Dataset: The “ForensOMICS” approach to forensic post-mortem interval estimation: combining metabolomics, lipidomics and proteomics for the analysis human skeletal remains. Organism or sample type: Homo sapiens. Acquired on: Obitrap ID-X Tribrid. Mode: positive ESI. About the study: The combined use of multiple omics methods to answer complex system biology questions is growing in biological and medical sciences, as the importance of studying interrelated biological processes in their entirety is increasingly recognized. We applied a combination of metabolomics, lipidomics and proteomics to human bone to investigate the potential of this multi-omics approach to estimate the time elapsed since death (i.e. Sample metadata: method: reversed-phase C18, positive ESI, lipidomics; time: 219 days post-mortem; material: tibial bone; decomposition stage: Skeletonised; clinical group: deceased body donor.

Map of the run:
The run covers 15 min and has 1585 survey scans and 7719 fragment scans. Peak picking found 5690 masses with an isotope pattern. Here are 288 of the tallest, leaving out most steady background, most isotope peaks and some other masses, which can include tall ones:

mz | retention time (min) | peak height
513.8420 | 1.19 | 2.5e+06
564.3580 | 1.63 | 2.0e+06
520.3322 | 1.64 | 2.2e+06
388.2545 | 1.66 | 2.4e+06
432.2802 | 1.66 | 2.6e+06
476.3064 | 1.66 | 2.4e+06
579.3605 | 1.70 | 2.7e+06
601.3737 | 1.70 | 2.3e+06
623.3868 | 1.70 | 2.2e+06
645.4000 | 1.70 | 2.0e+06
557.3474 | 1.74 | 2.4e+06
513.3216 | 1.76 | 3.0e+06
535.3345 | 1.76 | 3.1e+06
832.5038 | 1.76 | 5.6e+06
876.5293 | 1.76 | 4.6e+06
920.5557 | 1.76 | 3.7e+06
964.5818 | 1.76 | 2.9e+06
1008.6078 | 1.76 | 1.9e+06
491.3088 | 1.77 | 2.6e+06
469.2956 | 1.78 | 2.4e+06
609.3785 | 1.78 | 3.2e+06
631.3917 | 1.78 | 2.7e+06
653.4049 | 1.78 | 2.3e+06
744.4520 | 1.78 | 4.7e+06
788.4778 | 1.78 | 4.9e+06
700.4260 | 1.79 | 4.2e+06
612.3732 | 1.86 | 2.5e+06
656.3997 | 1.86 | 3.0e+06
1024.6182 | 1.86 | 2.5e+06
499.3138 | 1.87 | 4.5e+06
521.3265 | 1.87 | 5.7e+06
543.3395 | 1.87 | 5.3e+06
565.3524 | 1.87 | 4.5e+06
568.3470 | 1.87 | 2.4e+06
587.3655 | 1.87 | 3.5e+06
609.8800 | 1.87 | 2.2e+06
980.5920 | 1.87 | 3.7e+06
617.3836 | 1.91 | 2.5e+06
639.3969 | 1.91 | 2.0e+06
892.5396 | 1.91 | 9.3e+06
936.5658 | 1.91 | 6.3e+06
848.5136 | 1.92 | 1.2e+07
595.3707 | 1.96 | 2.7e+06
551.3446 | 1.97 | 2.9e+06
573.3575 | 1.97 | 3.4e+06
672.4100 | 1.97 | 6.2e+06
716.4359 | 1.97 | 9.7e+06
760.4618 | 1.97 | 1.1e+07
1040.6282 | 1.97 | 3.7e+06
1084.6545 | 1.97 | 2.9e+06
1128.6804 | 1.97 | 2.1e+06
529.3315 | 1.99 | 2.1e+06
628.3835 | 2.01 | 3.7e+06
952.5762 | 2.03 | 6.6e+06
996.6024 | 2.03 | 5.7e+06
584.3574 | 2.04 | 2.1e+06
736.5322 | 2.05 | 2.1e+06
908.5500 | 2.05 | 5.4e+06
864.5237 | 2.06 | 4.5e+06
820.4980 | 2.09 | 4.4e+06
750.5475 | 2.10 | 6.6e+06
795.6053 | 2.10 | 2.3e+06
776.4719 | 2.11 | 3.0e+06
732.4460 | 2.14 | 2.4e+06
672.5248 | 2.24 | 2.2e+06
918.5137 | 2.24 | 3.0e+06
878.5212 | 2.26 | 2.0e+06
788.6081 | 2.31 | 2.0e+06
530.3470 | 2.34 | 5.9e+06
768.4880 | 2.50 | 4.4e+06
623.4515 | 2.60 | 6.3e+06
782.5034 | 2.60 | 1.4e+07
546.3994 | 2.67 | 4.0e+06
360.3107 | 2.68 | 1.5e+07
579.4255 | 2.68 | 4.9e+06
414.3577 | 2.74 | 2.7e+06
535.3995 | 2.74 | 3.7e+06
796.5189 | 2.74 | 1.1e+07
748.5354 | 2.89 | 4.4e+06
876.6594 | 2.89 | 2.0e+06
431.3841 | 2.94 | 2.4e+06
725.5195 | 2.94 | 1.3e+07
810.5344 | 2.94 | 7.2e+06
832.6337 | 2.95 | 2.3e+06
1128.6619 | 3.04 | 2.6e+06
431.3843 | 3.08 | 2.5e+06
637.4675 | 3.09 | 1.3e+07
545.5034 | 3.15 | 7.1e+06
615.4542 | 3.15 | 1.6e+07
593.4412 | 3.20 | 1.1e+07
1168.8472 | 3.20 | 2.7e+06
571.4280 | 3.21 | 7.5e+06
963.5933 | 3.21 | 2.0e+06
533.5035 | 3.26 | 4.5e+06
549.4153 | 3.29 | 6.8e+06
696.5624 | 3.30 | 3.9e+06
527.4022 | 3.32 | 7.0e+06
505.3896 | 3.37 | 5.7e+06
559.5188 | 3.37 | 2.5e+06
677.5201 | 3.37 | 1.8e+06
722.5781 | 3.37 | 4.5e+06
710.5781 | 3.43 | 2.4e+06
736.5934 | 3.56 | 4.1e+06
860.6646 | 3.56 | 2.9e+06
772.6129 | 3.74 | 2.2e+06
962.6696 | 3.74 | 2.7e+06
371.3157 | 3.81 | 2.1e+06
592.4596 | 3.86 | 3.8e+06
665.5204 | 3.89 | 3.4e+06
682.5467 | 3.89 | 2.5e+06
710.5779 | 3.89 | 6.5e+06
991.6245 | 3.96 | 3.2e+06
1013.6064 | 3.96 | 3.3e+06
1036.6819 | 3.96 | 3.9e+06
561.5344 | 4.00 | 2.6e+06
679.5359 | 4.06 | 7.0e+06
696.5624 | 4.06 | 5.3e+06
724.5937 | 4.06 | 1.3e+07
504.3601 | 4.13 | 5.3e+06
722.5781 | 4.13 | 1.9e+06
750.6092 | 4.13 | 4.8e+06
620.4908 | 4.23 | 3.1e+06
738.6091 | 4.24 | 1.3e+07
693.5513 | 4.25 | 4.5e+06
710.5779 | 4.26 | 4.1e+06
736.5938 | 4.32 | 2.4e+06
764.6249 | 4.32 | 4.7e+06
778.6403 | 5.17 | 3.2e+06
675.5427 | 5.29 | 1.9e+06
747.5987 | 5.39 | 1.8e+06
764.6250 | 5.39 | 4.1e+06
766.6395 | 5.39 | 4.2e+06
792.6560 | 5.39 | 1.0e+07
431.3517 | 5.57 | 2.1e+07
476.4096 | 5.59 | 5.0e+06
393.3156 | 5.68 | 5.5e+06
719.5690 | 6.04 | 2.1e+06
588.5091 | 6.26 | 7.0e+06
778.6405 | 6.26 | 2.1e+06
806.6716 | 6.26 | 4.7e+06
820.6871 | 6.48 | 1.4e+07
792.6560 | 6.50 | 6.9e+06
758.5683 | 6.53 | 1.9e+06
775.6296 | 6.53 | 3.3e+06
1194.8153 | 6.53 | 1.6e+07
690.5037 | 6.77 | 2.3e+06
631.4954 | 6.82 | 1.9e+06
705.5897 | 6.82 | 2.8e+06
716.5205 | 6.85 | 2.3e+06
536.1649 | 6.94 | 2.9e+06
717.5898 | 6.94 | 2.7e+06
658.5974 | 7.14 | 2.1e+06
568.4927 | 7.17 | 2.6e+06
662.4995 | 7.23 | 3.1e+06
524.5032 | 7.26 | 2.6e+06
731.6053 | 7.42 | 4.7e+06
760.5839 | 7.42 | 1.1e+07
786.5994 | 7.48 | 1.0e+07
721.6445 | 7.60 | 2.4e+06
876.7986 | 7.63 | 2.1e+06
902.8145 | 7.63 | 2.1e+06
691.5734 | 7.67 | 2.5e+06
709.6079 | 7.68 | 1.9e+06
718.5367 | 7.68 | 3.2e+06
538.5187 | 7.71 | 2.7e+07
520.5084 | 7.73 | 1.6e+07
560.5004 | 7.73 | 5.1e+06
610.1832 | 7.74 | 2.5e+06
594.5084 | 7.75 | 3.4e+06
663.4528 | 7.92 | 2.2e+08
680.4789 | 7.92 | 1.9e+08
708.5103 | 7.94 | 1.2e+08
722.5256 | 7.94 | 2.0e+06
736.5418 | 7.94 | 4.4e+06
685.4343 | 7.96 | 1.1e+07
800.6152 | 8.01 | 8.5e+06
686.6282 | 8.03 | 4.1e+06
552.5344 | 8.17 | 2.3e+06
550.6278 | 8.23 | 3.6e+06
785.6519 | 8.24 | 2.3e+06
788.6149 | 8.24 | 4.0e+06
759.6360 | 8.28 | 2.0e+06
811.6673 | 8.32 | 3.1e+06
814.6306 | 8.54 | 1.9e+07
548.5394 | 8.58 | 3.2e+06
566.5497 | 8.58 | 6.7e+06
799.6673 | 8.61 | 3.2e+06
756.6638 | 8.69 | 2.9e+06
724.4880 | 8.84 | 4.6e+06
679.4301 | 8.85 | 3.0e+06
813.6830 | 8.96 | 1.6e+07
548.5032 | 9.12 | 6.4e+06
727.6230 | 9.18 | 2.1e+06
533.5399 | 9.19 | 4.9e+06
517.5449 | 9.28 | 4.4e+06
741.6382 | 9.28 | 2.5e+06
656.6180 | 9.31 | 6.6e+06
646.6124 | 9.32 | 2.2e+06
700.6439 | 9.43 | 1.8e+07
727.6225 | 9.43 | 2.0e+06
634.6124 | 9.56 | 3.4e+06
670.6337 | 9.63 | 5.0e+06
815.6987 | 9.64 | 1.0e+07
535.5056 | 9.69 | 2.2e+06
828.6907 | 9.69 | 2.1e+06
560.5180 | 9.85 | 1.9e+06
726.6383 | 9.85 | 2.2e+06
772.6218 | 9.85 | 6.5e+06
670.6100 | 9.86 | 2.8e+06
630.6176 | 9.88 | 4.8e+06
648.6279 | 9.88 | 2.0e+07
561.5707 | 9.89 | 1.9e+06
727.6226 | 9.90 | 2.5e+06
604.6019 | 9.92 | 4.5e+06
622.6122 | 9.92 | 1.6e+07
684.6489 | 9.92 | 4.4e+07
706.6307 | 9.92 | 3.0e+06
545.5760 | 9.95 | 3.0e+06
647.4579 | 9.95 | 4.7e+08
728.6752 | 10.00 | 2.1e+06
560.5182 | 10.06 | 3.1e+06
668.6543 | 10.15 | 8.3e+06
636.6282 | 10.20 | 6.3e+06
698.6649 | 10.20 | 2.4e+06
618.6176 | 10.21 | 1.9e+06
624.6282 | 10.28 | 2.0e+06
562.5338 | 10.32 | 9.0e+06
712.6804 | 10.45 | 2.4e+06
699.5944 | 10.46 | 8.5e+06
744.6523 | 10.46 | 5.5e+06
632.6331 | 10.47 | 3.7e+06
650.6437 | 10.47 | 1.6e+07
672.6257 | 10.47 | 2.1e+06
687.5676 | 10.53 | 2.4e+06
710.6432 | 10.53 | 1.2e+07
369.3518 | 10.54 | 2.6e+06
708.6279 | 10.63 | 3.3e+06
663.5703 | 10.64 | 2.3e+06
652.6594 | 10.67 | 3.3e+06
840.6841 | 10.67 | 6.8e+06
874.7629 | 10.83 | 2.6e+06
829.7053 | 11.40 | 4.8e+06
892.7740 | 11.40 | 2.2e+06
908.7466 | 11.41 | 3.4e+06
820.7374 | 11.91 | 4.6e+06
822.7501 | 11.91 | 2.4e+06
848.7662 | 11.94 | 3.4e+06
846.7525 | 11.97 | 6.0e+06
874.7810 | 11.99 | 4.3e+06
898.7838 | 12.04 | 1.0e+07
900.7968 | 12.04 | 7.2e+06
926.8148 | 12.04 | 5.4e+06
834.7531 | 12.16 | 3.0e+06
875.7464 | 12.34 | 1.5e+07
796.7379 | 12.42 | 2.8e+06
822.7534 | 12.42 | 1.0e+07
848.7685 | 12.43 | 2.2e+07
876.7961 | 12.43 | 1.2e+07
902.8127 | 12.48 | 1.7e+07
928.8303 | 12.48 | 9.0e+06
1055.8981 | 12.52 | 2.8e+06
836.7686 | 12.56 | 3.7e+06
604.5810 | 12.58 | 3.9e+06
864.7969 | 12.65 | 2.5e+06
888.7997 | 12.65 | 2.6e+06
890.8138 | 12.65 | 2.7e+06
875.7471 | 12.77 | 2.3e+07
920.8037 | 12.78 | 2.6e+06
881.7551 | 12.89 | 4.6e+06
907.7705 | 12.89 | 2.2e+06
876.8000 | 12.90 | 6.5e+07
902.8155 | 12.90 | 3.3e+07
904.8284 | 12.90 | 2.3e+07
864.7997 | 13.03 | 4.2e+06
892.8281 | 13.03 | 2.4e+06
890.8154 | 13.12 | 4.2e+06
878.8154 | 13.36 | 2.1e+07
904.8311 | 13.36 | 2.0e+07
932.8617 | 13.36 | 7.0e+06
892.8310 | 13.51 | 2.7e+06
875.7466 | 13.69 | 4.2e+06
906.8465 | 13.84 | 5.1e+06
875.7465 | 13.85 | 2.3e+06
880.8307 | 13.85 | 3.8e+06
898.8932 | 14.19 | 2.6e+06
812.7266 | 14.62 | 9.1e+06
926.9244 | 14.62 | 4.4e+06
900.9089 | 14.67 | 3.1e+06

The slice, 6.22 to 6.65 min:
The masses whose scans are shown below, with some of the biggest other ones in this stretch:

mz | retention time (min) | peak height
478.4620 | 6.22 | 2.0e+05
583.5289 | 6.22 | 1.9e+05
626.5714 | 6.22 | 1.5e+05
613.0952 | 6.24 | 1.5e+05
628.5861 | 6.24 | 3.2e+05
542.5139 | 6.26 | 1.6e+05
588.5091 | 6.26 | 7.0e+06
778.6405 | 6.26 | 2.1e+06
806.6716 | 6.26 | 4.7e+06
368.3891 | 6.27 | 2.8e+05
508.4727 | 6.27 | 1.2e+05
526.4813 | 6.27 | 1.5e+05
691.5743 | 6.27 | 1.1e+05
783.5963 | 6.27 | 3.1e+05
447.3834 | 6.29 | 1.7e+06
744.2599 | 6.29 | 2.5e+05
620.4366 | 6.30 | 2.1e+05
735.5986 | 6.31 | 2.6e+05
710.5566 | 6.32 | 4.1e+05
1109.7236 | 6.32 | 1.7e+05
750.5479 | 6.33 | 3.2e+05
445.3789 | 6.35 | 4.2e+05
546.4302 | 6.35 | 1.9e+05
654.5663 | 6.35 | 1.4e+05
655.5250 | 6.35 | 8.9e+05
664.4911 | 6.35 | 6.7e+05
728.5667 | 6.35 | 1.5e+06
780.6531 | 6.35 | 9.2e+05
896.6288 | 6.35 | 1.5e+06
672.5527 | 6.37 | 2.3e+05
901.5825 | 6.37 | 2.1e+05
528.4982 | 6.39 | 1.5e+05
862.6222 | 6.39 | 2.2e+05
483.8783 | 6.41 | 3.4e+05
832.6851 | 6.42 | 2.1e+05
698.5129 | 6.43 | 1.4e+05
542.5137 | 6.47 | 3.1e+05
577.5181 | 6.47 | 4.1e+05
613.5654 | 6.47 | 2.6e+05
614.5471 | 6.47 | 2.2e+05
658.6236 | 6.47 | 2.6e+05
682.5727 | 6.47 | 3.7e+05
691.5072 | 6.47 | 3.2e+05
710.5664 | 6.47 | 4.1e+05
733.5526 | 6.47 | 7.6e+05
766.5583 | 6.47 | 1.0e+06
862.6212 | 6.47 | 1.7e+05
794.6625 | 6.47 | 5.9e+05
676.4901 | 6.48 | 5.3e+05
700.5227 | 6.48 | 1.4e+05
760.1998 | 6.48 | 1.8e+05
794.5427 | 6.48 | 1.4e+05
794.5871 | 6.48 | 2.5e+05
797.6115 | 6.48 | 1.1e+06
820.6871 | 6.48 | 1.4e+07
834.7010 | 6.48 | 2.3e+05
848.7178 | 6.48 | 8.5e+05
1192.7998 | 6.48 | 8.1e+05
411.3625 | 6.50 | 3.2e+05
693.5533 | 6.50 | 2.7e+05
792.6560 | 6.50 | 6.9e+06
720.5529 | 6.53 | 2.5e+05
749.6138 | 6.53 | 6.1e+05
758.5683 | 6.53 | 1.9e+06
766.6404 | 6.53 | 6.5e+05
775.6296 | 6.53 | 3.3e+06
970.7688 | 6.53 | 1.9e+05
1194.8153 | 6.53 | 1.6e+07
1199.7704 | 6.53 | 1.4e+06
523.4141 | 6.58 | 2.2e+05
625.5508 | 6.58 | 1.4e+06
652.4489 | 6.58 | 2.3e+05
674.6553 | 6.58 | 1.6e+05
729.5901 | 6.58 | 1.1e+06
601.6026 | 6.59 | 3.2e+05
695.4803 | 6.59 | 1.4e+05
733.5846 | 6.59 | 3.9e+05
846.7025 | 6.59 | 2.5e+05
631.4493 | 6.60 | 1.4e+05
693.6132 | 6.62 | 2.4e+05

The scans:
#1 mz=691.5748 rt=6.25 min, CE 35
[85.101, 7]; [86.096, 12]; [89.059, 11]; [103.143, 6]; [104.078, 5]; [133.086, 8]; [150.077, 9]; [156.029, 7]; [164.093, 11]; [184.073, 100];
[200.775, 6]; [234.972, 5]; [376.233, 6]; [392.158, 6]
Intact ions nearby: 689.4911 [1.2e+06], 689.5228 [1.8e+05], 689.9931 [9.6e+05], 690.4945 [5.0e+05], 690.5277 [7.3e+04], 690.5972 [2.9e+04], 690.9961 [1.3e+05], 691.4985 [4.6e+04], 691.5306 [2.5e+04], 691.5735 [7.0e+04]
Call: C38H80N2O6P+; most likely C38H79N2O6P as [M+H]+. No structure assigned. Estimated probability 0.87. Likely class: Sphingolipids. This scan alone may not settle the call. The spectrum may be mixed.

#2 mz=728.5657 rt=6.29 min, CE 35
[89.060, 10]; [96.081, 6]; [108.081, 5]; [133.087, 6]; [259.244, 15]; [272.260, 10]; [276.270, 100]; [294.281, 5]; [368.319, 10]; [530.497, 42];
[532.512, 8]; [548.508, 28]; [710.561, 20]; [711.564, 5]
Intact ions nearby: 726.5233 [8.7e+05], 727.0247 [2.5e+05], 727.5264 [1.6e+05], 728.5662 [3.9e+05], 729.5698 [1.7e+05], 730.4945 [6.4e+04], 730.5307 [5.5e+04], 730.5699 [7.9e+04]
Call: Assigned ions: 108.081 C7H10N+, 96.081 C6H10N+. Composition C41H78NO9+; not identified further.

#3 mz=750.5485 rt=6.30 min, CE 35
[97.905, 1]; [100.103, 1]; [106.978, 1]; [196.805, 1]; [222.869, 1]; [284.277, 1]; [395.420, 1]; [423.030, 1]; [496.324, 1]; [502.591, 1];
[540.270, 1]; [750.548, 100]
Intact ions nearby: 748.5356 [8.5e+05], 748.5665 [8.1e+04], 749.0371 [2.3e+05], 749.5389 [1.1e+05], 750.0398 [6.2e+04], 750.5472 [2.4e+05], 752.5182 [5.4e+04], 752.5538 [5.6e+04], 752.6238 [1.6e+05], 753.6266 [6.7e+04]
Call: Elutes with scan 2, and the two masses fit one molecule, C41H77NO9, as [M+H]+ there and [M+Na]+ here. So this ion is probably C41H77NNaO9+.

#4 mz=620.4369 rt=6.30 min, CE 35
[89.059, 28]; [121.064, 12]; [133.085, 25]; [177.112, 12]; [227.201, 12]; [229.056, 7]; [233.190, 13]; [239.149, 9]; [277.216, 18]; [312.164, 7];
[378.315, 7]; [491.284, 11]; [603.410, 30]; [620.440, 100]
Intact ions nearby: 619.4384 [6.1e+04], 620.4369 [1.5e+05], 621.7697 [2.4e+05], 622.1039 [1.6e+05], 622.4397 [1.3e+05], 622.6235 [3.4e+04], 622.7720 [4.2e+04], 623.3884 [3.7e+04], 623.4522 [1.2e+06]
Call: Mass differences fit NH3 to 603.410. Low-mass fragments fit 121.064 C8H9O+, 89.059 C4H9O2+. Often a marker: 89.059 (polyethylene glycol unit); isomers are possible. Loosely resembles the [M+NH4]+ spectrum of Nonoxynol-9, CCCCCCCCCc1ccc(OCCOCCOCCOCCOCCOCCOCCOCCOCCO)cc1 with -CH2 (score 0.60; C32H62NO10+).

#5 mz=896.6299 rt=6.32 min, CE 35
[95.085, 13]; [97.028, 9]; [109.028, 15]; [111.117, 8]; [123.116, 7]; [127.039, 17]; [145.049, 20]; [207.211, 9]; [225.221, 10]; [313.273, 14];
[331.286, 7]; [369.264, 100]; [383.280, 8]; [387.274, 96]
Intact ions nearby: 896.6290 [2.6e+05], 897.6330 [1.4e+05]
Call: Assigned ions: 145.049 C6H9O4+, 127.039 C6H7O3+, 109.028 C6H5O2+. Tentative composition C46H90NO15+. Estimated probability 0.88.

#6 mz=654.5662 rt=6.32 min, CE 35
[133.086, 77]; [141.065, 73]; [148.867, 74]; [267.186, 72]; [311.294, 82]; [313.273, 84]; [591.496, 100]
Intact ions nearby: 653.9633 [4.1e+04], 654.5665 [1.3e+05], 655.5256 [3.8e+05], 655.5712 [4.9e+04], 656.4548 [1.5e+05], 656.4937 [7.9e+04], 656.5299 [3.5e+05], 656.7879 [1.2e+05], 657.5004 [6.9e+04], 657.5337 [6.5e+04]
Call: C39H76NO6+; most likely C39H72O6 as [M+NH4]+. No structure assigned. This scan alone may not settle the call. Estimated probability 0.92.

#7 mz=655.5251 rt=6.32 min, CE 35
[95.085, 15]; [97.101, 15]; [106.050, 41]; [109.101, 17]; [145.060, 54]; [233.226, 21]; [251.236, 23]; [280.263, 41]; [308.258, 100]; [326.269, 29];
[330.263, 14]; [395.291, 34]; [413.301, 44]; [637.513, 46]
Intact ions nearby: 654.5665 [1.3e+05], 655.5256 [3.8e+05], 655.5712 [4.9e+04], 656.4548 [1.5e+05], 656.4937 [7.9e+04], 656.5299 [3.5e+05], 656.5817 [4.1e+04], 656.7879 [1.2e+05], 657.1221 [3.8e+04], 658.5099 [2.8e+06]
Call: Mass differences fit H2O to 637.513. Low-mass fragments fit 145.060 C5H9N2O3+, 109.101 C8H13+, 106.050 C3H8NO3+, 97.101 C7H13+, 95.085 C7H11+.

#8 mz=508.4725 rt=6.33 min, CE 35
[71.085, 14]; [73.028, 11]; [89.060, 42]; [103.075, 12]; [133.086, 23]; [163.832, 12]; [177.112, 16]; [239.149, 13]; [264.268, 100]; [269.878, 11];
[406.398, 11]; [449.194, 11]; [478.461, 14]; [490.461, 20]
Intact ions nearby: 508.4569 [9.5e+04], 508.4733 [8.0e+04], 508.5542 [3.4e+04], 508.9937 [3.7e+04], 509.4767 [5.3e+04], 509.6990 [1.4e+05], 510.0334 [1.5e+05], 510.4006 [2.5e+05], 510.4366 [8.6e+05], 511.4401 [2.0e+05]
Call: Low-mass fragments fit 103.075 C5H11O2+, 89.060 C4H9O2+, 73.028 C3H5O2+, 71.085 C5H11+. Often a marker: 89.060 (polyethylene glycol unit); isomers are possible. The spectrum may be mixed.

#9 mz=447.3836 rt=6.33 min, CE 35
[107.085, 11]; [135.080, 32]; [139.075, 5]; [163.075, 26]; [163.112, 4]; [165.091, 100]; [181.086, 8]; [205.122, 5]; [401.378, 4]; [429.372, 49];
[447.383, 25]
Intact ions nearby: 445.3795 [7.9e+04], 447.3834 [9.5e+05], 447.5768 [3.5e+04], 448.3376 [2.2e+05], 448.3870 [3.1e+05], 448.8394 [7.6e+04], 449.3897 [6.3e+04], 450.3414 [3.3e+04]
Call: Peaks explained: 429.372 C29H49O2+, 165.091 C10H13O2+, 163.075 C10H11O2+, 135.080 C9H11O+. Composition C29H51O3+; not identified further. Estimated probability 1.00. Likely class: Prenol lipids.

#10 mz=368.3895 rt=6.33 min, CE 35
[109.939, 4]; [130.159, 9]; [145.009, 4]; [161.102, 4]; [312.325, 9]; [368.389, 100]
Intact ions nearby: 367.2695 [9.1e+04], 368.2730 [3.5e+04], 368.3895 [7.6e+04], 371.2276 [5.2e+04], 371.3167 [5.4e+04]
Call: C24H50NO+; most likely C24H49NO as [M+H]+. No structure assigned. This scan alone may not settle the call. Estimated probability 0.87.
Chance of each structure for C24H49NO [M+H]+:
0.41 N,N-dibutylhexadecanamide, CCCCCCCCCCCCCCCC(=O)N(CCCC)CCCC
0.59 none of these

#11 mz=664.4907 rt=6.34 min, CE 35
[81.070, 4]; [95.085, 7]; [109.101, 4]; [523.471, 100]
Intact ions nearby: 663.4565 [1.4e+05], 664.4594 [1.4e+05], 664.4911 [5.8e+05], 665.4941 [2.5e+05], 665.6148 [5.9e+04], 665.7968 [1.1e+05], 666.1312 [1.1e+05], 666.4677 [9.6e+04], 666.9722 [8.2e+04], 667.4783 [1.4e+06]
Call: Assigned ions: 523.471 C33H63O4+, 95.085 C7H11+. PE 30:0, C35H70NO8P, [M+H]+; phosphatidylethanolamine by its class-specific fragments.

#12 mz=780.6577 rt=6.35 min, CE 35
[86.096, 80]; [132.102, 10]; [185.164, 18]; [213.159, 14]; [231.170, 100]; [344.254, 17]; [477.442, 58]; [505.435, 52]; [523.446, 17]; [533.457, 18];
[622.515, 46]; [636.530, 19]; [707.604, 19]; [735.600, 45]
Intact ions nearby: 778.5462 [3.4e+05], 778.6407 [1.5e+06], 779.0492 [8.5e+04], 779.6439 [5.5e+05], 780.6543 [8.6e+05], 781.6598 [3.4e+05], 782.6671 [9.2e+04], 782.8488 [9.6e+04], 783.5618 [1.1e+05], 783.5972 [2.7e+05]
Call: Mass differences fit C2H7N to 735.600. Low-mass fragments fit 132.102 C6H14NO2+, 86.096 C5H12N+.

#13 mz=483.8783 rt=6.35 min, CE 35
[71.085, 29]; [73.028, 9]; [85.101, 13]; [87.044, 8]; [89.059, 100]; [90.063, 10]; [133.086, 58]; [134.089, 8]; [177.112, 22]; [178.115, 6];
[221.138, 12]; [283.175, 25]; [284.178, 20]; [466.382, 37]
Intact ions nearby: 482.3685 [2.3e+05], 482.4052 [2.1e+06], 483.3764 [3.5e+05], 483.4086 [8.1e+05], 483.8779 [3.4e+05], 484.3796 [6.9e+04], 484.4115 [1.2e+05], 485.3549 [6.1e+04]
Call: Low-mass fragments fit 89.059 C4H9O2+, 87.044 C4H7O2+, 85.101 C6H13+, 73.028 C3H5O2+, 71.085 C5H11+. Often a marker: 89.059 (polyethylene glycol unit); isomers are possible. The spectrum may be mixed.

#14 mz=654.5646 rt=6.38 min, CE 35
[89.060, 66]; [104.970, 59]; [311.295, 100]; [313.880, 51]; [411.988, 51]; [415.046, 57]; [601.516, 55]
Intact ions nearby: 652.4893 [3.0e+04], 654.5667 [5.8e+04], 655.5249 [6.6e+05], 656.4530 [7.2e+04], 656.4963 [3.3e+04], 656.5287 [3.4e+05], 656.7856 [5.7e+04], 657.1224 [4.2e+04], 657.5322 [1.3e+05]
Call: Tentative composition C39H76NO6+. This scan alone may not settle the call.

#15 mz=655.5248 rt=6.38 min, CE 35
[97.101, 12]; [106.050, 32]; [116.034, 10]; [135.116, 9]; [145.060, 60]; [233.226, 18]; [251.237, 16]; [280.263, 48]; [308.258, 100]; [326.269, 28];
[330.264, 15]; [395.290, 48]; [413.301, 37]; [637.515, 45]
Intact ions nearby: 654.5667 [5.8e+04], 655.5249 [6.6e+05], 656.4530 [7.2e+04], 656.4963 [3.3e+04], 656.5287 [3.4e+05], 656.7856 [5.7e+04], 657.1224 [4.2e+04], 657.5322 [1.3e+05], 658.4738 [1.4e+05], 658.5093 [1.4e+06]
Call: Mass differences fit H2O to 637.515. C37H71N2O7+; most likely C37H70N2O7 as [M+H]+. No structure assigned. Estimated probability 0.99.

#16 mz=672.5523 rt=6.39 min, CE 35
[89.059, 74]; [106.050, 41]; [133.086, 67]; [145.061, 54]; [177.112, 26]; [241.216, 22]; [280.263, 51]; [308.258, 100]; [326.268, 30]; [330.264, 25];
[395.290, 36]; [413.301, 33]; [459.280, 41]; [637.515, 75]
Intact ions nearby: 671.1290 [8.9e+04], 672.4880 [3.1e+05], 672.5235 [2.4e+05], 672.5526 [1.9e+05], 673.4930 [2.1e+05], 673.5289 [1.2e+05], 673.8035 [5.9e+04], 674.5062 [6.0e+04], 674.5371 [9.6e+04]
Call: Elutes with scan 15, and the two masses fit one molecule, C37H70N2O7, as [M+H]+ there and [M+NH4]+ here. That would make the ion C37H74N3O7+.

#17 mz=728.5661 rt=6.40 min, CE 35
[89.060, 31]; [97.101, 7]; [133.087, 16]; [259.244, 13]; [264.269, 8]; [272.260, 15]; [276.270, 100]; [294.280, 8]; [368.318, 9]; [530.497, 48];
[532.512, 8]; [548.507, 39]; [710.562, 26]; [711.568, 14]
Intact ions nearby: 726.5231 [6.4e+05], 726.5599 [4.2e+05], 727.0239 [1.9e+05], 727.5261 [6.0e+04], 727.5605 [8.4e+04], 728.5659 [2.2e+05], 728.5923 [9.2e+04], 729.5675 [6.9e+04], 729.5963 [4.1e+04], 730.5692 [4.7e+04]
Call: Composition C41H78NO9+; not identified further.

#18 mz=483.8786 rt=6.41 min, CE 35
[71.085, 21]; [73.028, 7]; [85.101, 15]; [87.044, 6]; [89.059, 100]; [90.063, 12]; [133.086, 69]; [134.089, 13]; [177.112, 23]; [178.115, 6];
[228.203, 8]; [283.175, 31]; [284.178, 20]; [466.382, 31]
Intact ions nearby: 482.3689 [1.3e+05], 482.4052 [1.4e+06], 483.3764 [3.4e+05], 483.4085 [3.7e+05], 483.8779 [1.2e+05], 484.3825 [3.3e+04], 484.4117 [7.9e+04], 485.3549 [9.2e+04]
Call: Low-mass fragments fit 89.059 C4H9O2+, 87.044 C4H7O2+, 85.101 C6H13+, 73.028 C3H5O2+, 71.085 C5H11+. Often a marker: 89.059 (polyethylene glycol unit); isomers are possible. The spectrum may be mixed.

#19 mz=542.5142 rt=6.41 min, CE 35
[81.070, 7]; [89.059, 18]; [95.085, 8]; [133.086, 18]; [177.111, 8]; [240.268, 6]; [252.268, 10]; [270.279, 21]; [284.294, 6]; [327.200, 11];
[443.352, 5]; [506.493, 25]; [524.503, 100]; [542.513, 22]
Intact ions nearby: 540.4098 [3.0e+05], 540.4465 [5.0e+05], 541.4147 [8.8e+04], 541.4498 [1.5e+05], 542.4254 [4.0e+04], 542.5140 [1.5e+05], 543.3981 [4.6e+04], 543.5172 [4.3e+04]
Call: Assigned ions: 524.503 C33H66NO3+, 506.493 C33H64NO2+, 270.279 C17H36NO+, 252.268 C17H34N+, 95.085 C7H11+, 81.070 C6H9+. C33H68NO4+; most likely C33H67NO4 as [M+H]+. No structure assigned. Estimated probability 0.96.

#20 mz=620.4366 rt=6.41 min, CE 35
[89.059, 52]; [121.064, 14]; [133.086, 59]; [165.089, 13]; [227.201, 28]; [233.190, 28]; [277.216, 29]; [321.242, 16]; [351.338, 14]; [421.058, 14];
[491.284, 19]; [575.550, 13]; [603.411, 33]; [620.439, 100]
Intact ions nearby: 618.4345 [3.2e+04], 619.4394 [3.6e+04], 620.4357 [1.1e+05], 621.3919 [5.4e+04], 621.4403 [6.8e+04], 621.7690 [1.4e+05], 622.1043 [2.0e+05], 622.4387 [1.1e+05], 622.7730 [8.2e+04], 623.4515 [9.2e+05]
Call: Mass differences fit NH3 to 603.411. Low-mass fragments fit 121.064 C8H9O+, 89.059 C4H9O2+. Often a marker: 89.059 (polyethylene glycol unit); isomers are possible.

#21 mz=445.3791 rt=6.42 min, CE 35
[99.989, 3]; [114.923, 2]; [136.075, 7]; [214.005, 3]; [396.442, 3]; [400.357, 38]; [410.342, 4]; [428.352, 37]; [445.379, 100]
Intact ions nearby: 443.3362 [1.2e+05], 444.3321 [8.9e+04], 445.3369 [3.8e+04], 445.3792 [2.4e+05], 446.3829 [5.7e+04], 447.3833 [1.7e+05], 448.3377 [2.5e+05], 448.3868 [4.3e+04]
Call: Mass differences fit NH3 to 428.352, H2O + NH3 to 410.342, CH3NO to 400.357. Low-mass fragments fit 136.075 C8H10NO+. Often a marker: 136.075 (tyrosine immonium); isomers are possible. Tentative formulas, best first: C28H49N2O2+, score 0.77. Top candidate: [M+H]+ of C28H48N2O2.

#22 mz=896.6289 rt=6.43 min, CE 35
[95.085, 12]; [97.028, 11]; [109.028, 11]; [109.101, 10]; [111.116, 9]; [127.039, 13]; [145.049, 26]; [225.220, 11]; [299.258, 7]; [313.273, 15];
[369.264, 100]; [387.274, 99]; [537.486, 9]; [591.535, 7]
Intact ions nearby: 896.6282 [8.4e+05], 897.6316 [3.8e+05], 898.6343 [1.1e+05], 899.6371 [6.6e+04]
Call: Assigned ions: 387.274 C21H39O6+, 369.264 C21H37O5+, 145.049 C6H9O4+. C46H90NO15+; most likely C46H86O15 as [M+NH4]+. No structure assigned. Estimated probability 0.87.

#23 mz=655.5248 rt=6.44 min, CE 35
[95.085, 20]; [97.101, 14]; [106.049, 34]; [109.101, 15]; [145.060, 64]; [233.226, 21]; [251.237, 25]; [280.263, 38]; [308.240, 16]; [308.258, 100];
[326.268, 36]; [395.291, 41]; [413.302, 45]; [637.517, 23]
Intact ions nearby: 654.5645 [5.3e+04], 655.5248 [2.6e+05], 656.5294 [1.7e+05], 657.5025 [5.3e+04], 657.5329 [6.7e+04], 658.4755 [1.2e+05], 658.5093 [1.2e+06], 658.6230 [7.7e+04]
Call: Fragments: 395.291 C22H39N2O4+, 326.268 C19H36NO3+, 308.258 C19H34NO2+, 280.263 C18H34NO+, 145.060 C5H9N2O3+, 106.049 C3H8NO3+. C37H71N2O7+; most likely C37H70N2O7 as [M+H]+. No structure assigned. Estimated probability 0.98.

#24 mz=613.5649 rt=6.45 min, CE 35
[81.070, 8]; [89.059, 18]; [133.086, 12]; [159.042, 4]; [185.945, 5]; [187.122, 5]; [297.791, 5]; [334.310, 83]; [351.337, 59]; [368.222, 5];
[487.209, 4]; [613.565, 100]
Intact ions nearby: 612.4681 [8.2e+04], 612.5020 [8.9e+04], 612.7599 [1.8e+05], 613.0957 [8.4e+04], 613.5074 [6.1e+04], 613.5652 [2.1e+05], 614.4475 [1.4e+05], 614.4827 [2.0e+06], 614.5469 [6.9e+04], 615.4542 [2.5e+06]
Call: C40H73N2O2+; most likely C40H72N2O2 as [M+H]+. No structure assigned. Estimated probability 0.89.
Chance of each structure for C40H72N2O2 [M+H]+:
0.25 CCCCCC=CCC=CCCCCCCCC(=O)NCC(C)CNC(=O)CCCCCCCC=CCC=CCCCCC
0.25 CCCCCC=CCC=CCCCCCCCC(=O)NCCCCNC(=O)CCCCCCCC=CCC=CCCCCC
0.50 none of these

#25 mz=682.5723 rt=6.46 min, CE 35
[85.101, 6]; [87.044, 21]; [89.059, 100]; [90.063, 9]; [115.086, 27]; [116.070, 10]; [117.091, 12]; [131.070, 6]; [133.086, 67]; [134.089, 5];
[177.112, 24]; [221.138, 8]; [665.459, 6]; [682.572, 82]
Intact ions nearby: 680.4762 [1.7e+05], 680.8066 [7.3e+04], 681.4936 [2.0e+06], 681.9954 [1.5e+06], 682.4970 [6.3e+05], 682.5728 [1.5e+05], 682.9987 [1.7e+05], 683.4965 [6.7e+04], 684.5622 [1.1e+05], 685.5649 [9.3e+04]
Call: Low-mass fragments fit 117.091 C6H13O2+, 116.070 C5H10NO2+, 115.086 C5H11N2O+, 89.059 C4H9O2+, 87.044 C4H7O2+. Often a marker: 89.059 (polyethylene glycol unit); isomers are possible. The spectrum may be mixed.

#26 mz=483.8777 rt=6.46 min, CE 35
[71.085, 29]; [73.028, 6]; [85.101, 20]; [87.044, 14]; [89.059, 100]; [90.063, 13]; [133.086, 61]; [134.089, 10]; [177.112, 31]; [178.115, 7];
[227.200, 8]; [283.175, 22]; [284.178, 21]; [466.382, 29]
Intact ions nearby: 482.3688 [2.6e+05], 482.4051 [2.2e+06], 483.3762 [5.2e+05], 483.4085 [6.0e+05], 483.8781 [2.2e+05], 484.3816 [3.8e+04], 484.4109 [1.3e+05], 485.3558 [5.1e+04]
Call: Low-mass fragments fit 89.059 C4H9O2+, 87.044 C4H7O2+, 85.101 C6H13+, 73.028 C3H5O2+, 71.085 C5H11+. Often a marker: 89.059 (polyethylene glycol unit); isomers are possible. The spectrum may be mixed.

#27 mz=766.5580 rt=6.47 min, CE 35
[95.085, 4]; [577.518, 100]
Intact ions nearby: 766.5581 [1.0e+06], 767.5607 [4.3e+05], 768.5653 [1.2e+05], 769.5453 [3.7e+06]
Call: PG 34:1, C40H77O10P, [M+NH4]+; phosphatidylglycerol (or its isomer BMP) by its class-specific fragments. Sum composition; the individual chains are not resolved.

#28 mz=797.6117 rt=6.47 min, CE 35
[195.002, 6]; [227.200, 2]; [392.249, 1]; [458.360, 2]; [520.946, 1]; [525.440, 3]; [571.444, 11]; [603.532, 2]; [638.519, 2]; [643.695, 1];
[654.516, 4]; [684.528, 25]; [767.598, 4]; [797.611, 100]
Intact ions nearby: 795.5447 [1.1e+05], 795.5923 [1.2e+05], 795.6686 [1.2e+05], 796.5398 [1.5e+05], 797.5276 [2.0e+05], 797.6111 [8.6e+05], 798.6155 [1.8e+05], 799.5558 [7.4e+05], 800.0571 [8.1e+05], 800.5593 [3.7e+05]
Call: Mass differences fit CH2O to 767.598. Tentative composition C45H82N4NaO6+. This ion alone may not settle the call. Estimated probability 0.76.

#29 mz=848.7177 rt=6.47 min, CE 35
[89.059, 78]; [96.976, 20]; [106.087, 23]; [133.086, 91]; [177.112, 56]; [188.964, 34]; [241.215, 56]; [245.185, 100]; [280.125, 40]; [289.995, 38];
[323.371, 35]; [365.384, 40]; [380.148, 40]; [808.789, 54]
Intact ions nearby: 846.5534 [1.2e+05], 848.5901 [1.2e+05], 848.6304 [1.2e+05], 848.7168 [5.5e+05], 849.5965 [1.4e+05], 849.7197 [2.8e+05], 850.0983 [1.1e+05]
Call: Low-mass fragments fit 89.059 C4H9O2+. Often a marker: 89.059 (polyethylene glycol unit); isomers are possible.

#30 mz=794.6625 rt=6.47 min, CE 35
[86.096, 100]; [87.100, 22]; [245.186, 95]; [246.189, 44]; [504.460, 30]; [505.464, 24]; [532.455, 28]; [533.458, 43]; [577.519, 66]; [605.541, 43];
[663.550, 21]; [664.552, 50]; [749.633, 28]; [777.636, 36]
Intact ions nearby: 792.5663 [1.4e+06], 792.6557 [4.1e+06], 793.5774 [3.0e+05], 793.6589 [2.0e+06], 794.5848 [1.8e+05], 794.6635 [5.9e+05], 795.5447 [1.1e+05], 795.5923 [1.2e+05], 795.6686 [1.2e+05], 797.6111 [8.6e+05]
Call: Mass differences fit NH3 to 777.636. Tentative composition C45H86N5O6+. The selected precursor is its M+2 isotope peak. Estimated probability 0.73.

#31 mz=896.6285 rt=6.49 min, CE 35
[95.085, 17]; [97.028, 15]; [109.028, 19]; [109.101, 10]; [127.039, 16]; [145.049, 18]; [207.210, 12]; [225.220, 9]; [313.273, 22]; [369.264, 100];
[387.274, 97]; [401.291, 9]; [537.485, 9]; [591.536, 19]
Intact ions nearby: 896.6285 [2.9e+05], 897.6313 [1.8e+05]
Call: Peaks explained: 313.273 C19H37O3+, 145.049 C6H9O4+, 127.039 C6H7O3+, 109.028 C6H5O2+, 97.028 C5H5O2+, 95.085 C7H11+. Tentative composition C46H90NO15+. Estimated probability 0.88.

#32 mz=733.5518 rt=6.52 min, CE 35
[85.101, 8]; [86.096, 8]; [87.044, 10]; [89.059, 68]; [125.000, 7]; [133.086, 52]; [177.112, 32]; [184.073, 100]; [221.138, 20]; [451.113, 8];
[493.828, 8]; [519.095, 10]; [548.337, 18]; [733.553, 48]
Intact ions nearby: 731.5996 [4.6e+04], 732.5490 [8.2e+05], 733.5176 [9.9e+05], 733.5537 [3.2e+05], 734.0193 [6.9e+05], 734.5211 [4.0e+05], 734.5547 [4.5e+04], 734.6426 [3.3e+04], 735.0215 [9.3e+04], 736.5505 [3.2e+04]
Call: Low-mass fragments fit 89.059 C4H9O2+, 87.044 C4H7O2+, 86.096 C5H12N+, 85.101 C6H13+. Often a marker: 89.059 (polyethylene glycol unit); isomers are possible. The spectrum may be mixed.

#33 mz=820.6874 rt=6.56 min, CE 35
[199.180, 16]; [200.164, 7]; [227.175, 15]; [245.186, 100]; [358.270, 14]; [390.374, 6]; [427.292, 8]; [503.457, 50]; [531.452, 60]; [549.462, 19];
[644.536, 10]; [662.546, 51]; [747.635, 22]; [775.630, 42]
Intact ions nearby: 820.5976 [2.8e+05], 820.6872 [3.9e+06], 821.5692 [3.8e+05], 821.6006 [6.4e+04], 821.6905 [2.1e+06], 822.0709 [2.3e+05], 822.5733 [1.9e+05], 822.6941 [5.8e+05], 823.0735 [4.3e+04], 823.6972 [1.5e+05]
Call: Mass differences fit C2H7N to 775.630.

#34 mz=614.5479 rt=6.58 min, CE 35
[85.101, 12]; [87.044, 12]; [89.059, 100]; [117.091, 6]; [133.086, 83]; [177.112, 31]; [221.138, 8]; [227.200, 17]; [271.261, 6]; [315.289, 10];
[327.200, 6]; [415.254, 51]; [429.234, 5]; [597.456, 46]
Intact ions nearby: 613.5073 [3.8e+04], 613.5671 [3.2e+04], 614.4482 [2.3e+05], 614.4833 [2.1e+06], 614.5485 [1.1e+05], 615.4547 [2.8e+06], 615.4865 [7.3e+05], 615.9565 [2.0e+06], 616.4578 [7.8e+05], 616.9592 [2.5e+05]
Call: Low-mass fragments fit 117.091 C6H13O2+, 89.059 C4H9O2+, 87.044 C4H7O2+, 85.101 C6H13+. Often a marker: 89.059 (polyethylene glycol unit); isomers are possible. The spectrum may be mixed.

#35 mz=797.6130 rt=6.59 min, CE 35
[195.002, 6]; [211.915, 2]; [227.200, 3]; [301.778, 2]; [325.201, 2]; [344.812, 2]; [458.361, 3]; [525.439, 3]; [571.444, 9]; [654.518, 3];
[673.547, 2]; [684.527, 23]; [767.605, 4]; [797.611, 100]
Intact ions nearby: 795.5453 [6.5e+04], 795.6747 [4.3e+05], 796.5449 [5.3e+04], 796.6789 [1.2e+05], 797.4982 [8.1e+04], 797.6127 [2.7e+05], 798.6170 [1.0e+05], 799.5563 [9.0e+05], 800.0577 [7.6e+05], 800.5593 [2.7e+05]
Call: Tentative composition C45H82N4NaO6+. This ion alone may not settle the call. Estimated probability 0.73.

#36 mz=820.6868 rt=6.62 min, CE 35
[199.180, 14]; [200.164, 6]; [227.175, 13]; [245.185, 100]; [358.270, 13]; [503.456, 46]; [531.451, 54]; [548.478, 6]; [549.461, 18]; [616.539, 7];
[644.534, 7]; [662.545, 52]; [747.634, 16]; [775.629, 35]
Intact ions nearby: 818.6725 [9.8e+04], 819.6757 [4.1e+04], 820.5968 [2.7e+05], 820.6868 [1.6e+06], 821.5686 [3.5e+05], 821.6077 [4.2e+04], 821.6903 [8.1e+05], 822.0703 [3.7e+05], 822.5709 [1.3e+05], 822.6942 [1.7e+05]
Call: Mass differences fit C2H7N to 775.629.

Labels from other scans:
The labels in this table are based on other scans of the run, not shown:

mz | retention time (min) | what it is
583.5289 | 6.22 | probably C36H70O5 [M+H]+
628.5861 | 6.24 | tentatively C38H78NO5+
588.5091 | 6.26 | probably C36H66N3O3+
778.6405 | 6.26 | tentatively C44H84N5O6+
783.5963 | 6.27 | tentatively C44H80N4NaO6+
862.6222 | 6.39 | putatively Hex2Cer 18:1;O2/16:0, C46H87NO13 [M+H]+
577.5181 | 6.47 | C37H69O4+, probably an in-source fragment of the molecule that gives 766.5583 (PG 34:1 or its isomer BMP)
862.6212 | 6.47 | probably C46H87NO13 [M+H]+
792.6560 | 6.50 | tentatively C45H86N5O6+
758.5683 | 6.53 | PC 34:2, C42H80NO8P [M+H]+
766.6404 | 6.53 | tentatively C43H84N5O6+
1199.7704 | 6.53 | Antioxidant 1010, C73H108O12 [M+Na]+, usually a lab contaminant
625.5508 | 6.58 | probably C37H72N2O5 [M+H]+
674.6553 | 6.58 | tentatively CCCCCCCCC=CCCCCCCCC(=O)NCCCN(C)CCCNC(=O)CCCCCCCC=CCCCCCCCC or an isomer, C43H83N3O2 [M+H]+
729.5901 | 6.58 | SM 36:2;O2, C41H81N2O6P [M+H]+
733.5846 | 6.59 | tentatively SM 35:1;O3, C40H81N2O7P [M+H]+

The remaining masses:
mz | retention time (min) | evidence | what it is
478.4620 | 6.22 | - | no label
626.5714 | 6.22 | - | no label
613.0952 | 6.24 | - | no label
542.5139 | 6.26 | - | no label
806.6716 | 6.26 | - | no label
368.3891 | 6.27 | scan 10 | probably C24H49NO [M+H]+
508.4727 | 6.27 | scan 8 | no label
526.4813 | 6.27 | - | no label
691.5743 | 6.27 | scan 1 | probably C38H79N2O6P [M+H]+ (the spectrum may be mixed)
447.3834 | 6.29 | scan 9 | C29H51O3+
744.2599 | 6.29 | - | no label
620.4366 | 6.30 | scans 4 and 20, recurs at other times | no label (perhaps background, or a peak's tail)
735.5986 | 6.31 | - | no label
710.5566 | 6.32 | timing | probably [M+H-H2O]+ of the molecule that gives 728.5667 (C41H77NO9)
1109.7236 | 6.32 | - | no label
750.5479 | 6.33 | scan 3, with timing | probably [M+Na]+ of the molecule that gives 728.5667 (C41H77NO9)
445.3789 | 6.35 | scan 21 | no label
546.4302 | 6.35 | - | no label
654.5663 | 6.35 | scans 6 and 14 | probably C39H72O6 [M+NH4]+
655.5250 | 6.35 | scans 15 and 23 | probably C37H70N2O7 [M+H]+
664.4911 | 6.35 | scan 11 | PE 30:0, C35H70NO8P [M+H]+
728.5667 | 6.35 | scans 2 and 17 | probably C41H78NO9+, which with 750.5479 and 710.5566 fits [M+H]+ of C41H77NO9
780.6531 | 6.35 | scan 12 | no label
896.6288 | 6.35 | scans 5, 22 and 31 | probably C46H86O15 [M+NH4]+
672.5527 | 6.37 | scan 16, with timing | probably [M+NH4]+ of the molecule that gives 655.5250 (C37H70N2O7)
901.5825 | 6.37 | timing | probably [M+Na]+ of the molecule that gives 896.6288 (C46H86O15)
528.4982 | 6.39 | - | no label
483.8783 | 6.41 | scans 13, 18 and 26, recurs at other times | no label (perhaps background, or a peak's tail)
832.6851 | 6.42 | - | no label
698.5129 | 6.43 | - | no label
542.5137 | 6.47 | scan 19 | probably C33H67NO4 [M+H]+
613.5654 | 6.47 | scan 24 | probably C40H72N2O2 [M+H]+
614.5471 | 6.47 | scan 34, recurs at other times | no label (perhaps background, or a peak's tail)
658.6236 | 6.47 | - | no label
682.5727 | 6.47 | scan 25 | no label
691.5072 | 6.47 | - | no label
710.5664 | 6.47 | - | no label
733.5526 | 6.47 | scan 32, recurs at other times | no label (perhaps background, or a peak's tail)
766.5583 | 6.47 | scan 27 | PG 34:1 or its isomer BMP, C40H77O10P [M+NH4]+
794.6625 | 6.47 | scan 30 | perhaps an isotope peak of C45H86N5O6+
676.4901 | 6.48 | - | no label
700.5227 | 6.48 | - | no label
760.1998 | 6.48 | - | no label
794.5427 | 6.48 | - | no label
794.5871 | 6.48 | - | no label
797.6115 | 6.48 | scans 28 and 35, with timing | probably [M+Na]+ of the molecule that gives 792.6560 (tentatively C45H82N4O6)
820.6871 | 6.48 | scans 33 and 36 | no label
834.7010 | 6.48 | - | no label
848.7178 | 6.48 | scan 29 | no label
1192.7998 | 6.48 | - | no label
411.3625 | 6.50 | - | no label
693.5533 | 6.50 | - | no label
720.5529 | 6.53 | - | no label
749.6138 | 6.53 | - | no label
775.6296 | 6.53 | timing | probably [M+H]+ of the molecule that gives 792.6560 (tentatively C45H82N4O6)
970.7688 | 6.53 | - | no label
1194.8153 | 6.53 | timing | probably [M+NH4]+ of the molecule that gives 1199.7704 (Antioxidant 1010), usually a lab contaminant
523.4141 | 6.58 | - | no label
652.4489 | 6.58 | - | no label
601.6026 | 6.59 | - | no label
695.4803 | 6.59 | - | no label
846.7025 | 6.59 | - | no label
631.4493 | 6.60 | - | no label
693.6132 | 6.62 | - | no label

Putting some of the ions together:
- At 6.35 min, 2 masses probably come from one molecule, C46H86O15: 896.6288 [M+NH4]+ and 901.5825 [M+Na]+.
- At 6.35 min, 2 masses probably come from one molecule, C37H70N2O7: 655.5250 [M+H]+ and 672.5527 [M+NH4]+.
- At 6.35 min, 3 masses probably come from one molecule, C41H77NO9: 728.5667 [M+H]+, 750.5479 [M+Na]+ and 710.5566 [M+H-H2O]+.
- At 6.47 min, 2 masses probably come from one molecule, PG 34:1 or its isomer BMP (C40H77O10P): 766.5583 [M+NH4]+ and 577.5181 fragment.
- At 6.50 min, 3 masses probably come from one molecule, C45H82N4O6: 792.6560 [M+NH4]+, 775.6296 [M+H]+ and 797.6115 [M+Na]+.
- At 6.53 min, 2 masses probably come from one molecule, Antioxidant 1010 (C73H108O12), usually a lab contaminant: 1199.7704 [M+Na]+ and 1194.8153 [M+NH4]+.